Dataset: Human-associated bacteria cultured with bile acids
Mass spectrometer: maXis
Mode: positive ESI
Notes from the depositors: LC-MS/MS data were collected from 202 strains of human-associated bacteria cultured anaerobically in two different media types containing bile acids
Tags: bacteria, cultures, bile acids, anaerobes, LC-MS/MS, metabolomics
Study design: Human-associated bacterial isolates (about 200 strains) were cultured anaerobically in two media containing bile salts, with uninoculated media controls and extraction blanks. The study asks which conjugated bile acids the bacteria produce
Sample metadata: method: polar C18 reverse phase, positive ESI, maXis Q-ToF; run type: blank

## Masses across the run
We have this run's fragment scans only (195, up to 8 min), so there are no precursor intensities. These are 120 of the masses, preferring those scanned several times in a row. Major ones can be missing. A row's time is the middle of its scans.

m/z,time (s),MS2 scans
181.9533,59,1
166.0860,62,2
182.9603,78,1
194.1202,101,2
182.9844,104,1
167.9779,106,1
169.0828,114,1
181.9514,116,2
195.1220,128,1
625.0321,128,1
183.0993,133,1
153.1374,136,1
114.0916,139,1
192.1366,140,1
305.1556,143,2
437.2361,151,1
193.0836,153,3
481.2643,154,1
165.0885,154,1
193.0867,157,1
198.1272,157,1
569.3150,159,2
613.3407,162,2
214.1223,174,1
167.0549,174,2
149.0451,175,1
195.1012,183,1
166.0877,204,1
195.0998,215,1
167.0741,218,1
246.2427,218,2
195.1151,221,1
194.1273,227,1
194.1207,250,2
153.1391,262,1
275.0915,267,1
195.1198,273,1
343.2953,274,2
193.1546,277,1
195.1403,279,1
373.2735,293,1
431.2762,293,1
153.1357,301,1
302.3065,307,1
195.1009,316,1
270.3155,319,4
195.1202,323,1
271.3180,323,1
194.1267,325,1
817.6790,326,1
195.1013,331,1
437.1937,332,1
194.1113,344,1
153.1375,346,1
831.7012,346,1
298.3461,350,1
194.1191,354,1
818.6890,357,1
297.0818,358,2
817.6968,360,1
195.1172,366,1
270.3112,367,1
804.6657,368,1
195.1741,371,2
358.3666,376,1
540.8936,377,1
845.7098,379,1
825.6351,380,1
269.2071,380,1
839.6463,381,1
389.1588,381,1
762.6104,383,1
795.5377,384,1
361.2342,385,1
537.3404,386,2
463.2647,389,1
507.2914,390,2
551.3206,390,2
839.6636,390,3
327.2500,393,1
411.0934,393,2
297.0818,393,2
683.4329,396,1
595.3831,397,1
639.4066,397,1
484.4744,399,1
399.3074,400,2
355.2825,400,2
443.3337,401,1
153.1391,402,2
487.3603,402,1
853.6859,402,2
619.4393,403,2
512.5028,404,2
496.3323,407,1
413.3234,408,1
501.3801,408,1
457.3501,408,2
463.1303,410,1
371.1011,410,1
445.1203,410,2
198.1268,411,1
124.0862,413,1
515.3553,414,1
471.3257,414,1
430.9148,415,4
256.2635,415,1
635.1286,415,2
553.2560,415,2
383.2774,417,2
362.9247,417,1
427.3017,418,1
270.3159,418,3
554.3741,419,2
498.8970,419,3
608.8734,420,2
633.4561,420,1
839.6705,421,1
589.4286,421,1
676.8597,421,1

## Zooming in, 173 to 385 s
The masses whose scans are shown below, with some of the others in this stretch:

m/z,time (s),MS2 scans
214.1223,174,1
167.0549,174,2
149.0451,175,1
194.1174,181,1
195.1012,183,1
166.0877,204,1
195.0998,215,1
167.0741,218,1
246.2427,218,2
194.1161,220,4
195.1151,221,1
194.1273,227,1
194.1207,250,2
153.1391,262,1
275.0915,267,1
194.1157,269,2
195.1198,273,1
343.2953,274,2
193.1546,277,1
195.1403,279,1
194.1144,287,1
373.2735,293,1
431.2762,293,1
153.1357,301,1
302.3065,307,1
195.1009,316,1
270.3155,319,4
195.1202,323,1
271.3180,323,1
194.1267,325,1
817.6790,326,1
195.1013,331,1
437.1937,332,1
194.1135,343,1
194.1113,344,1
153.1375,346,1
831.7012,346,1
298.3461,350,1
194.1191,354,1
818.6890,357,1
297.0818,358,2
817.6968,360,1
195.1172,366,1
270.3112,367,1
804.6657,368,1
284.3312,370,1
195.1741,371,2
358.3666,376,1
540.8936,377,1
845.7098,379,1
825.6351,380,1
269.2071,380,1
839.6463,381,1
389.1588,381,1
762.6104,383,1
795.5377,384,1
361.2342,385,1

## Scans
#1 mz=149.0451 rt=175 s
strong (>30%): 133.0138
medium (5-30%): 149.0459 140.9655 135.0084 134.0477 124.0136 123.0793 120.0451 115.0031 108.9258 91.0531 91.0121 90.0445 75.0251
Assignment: Likely formula C6H12S2 ([M+H]+, ion C6H13S2+). This scan alone may not settle the call.
Candidates for C6H12S2 [M+H]+, with the chance of each:
- Allyl propyl disulfide, C=CCSSCCC, p=0.23
- 1-Propenyl propyl disulfide, CC=CSSCCC, p=0.03
- not listed, p=0.74
Peak formulas, by exact mass:
- m/z 133.0138 C5H9S2+ (loss of CH4)
- m/z 149.0459 C6H13S2+ (precursor)

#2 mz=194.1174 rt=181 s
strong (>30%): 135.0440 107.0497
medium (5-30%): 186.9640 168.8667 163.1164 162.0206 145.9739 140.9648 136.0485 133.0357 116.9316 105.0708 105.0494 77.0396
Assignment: Ion formula C11H16NO2+; adduct and structure open. This scan alone may not settle the call.
Peak formulas, by exact mass:
- m/z 105.0708 C8H9+ (loss of C3H7NO2)
- m/z 107.0497 C7H7O+ (loss of C4H9NO)
- m/z 135.0440 C8H7O2+ (loss of C3H9N)

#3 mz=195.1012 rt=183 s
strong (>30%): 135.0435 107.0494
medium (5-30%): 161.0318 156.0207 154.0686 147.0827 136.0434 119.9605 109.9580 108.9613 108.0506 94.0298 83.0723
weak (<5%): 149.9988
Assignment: Likely formula C11H14O3 ([M+H]+, ion C11H15O3+). This scan alone may not settle the call.
Peak formulas, by exact mass:
- m/z 107.0494 C7H7O+ (loss of C4H8O2)
- m/z 135.0435 C8H7O2+ (loss of C3H8O)

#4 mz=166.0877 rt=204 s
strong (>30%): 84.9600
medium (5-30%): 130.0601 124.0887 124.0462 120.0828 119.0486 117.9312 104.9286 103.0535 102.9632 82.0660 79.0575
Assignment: Losses from the precursor: CH2O2 to 120.0828. Fragments with one fitting formula: 82.0660 C5H8N+.

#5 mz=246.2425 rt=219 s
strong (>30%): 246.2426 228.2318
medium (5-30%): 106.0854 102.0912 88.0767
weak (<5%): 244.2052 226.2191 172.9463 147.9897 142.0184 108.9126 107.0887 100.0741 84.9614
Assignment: Ion formula C14H32NO2+; adduct and structure open. This scan alone may not settle the call.
Peak formulas, by exact mass:
- m/z 228.2318 C14H30NO+ (loss of H2O)
- m/z 246.2426 C14H32NO2+ (precursor)

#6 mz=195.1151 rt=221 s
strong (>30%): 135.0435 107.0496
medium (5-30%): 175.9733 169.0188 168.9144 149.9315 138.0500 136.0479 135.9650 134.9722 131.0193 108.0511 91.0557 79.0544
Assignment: Fragments with one fitting formula: 107.0496 C7H7O+, 79.0544 C6H7+.

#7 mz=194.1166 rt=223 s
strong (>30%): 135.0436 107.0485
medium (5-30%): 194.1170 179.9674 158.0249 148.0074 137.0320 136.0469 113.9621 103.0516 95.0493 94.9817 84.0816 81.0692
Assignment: Ion formula probably C11H16NO2+.
Peak formulas, by exact mass:
- m/z 81.0692 C6H9+ (loss of C5H7NO2)
- m/z 84.0816 C5H10N+ (loss of C6H6O2)
- m/z 95.0493 C6H7O+ (loss of C5H9NO)
- m/z 107.0485 C7H7O+ (loss of C4H9NO)
- m/z 135.0436 C8H7O2+ (loss of C3H9N)
- m/z 194.1170 C11H16NO2+ (precursor)

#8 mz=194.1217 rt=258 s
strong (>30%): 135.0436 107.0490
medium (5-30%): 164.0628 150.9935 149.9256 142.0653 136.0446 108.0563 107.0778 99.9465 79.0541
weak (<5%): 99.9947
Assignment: No annotation.

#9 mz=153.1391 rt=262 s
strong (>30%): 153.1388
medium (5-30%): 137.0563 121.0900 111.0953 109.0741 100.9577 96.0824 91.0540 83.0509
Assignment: Ion formula C9H17N2+; adduct and structure open.

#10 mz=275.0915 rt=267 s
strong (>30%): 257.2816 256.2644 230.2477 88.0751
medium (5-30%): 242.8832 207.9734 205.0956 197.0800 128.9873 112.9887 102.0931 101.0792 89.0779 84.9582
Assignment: Ion formula probably C15H15O5+. This spectrum alone may not be enough to confirm it.

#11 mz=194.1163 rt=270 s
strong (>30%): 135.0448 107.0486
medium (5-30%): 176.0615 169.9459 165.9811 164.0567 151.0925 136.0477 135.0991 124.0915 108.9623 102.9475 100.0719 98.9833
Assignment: Ion formula probably C11H16NO2+. This scan alone may not settle the call.
Peak formulas, by exact mass:
- m/z 107.0486 C7H7O+ (loss of C4H9NO)
- m/z 135.0448 C8H7O2+ (loss of C3H9N)

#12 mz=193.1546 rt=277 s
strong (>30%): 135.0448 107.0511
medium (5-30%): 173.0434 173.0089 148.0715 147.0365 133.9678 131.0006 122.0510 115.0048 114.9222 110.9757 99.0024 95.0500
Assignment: No confident match or formula.

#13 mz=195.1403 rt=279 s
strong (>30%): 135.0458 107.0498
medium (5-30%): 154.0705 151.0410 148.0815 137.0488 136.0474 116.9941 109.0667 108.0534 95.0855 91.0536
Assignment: Fragments with one fitting formula: 107.0498 C7H7O+.

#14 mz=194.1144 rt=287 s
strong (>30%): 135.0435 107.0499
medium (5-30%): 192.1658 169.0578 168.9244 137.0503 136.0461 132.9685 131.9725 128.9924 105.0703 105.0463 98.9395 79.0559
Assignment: Unknown.

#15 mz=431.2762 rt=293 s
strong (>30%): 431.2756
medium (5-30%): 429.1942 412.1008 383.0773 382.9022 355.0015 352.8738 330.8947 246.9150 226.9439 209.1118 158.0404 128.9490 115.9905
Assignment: Ion formula C24H40NaO5+; adduct and structure open. This scan alone may not settle the call.

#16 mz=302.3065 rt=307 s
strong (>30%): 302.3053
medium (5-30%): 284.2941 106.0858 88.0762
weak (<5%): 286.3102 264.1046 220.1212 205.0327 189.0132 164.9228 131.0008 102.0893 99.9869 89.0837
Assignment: Ion formula C18H40NO2+; adduct and structure open.
Peak formulas, by exact mass:
- m/z 88.0762 C4H10NO+
- m/z 106.0858 C4H12NO2+ (loss of C14H28)
- m/z 284.2941 C18H38NO+ (loss of H2O)
- m/z 302.3053 C18H40NO2+ (precursor)

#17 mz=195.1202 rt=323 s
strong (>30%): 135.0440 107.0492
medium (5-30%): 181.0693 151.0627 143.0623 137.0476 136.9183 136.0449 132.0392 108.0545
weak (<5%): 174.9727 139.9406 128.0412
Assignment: Ion formula C11H16NO2+; adduct and structure open. The selected precursor is its M+1 isotope peak.

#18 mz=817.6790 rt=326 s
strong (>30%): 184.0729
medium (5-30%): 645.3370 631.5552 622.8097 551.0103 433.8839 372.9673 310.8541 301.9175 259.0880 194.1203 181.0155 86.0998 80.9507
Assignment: Likely formula C46H90NO7P ([M+NH4]+, ion C46H94N2O7P+). Class: Glycerophospholipids.
Peak formulas, by exact mass:
- m/z 184.0729 C5H15NO4P+
- m/z 631.5552 C36H76N2O4P+ (loss of C10H18O3)

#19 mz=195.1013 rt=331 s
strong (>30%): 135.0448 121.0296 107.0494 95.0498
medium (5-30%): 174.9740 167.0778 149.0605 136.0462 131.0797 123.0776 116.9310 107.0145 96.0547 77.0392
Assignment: Likely formula C11H14O3 ([M+H]+, ion C11H15O3+). This scan alone may not settle the call.
Candidates for C11H14O3 [M+H]+, with the chance of each:
- Butyl paraben, CCCCOC(=O)c1ccc(O)cc1, p=0.15
- Isobutyl 4-hydroxybenzoate, CC(C)COC(=O)c1ccc(O)cc1, p=0.05
- not listed, p=0.80
Peak formulas, by exact mass:
- m/z 77.0392 C6H5+ (loss of C5H10O3)
- m/z 95.0498 C6H7O+ (loss of C5H8O2)
- m/z 107.0494 C7H7O+ (loss of C4H8O2)
- m/z 135.0448 C8H7O2+ (loss of C3H8O)
- m/z 149.0605 C9H9O2+ (loss of C2H6O)

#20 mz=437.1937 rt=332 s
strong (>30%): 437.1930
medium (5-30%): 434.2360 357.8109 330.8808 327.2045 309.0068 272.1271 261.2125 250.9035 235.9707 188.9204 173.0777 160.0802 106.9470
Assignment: Ion formula probably C24H30NaO6+. This scan alone may not settle the call.

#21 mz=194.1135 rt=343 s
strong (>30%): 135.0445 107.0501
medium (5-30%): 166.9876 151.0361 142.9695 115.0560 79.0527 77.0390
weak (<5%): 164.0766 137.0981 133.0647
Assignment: Unassigned.

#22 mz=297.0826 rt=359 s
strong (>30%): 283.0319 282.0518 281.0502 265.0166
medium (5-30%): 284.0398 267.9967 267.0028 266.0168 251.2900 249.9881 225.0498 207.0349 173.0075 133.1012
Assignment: Likely siloxane background ion.

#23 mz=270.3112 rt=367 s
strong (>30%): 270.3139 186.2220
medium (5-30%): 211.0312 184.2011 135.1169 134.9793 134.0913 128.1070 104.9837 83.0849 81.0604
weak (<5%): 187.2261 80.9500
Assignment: No annotation.

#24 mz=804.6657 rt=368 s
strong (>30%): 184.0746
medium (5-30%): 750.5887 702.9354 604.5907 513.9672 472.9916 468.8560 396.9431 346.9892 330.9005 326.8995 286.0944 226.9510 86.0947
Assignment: Ion formula probably C45H92N2O7P+.

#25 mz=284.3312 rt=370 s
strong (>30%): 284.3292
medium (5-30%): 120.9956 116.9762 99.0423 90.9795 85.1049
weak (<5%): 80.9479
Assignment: Ion formula probably C19H42N+. This scan alone may not settle the call.

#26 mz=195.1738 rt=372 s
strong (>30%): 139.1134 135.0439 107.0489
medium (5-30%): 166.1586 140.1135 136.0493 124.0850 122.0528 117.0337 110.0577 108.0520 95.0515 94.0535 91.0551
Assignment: Ion formula C13H23O+; adduct and structure open. This scan alone may not settle the call. Much of the strong signal is not assigned to this ion.

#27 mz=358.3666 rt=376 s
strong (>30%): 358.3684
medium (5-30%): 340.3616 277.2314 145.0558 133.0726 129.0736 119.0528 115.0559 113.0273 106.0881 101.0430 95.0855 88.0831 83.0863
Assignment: Ion formula probably C22H48NO2+. This scan alone may not settle the call.

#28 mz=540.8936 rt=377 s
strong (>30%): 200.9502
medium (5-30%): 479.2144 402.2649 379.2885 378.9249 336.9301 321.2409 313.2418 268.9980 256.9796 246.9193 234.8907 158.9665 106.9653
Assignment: Likely inorganic or metal-containing ion.

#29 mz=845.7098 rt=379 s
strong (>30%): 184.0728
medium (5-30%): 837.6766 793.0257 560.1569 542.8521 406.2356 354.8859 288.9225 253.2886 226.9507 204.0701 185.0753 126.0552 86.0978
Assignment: Likely the lipid PC O-40:2 (C48H94NO7P, [M+NH4]+).
Peak formulas, by exact mass:
- m/z 126.0552 C6H8NO2+
- m/z 184.0728 C5H15NO4P+
- m/z 253.2886 C18H37+

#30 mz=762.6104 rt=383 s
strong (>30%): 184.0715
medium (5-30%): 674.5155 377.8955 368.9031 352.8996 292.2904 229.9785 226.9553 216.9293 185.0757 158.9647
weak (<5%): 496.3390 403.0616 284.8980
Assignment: A weak lead: SM 36:2;O3, C41H81N2O7P, [M+NH4]+.
Peak formulas, by exact mass:
- m/z 184.0715 C7H10N3O3+
- m/z 496.3390 C24H51NO7P+
- m/z 674.5155 C37H73NO7P+ (loss of C4H12N2)

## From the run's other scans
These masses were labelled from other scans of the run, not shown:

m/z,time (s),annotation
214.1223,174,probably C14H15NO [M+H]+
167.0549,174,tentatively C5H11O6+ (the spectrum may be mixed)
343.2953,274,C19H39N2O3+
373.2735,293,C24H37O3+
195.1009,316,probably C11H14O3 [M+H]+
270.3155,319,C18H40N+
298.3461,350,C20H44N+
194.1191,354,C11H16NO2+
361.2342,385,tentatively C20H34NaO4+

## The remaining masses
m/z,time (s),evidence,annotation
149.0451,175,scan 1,probably C6H12S2 [M+H]+
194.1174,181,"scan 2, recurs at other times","probably C11H16NO2+ (perhaps background, or a peak's tail)"
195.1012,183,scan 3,probably C11H14O3 [M+H]+
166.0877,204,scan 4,no label
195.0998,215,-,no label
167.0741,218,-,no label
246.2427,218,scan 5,probably C14H32NO2+
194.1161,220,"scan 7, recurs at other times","tentatively C11H16NO2+ (perhaps background, or a peak's tail)"
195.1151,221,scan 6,no label
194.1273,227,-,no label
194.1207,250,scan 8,no label
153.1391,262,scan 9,probably C9H17N2+
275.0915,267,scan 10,tentatively C15H15O5+
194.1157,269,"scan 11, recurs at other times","tentatively C11H16NO2+ (perhaps background, or a peak's tail)"
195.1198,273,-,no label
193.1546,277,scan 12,no label
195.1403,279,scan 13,no label
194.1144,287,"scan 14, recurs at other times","no label (perhaps background, or a peak's tail)"
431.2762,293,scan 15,probably C24H40NaO5+
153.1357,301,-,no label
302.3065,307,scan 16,C18H40NO2+
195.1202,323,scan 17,perhaps an isotope peak of C11H16NO2+
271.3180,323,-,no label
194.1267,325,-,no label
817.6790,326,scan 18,probably C46H90NO7P [M+NH4]+
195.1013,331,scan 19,probably C11H14O3 [M+H]+
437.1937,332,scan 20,tentatively C24H30NaO6+
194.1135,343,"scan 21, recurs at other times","no label (perhaps background, or a peak's tail)"
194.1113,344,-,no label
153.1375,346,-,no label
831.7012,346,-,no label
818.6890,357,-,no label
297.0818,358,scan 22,probably a siloxane background ion
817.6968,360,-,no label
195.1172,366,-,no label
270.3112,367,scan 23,no label
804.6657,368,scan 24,perhaps an isotope peak of C45H92N2O7P+
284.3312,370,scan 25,tentatively C19H42N+
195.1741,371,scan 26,probably C13H23O+ (the spectrum may be mixed)
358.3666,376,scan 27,tentatively C22H48NO2+
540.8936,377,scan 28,probably an inorganic or metal-containing ion
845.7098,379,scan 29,"likely PC O-40:2, C48H94NO7P [M+NH4]+"
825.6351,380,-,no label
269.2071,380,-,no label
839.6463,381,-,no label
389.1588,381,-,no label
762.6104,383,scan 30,"tentatively SM 36:2;O3, C41H81N2O7P [M+NH4]+"
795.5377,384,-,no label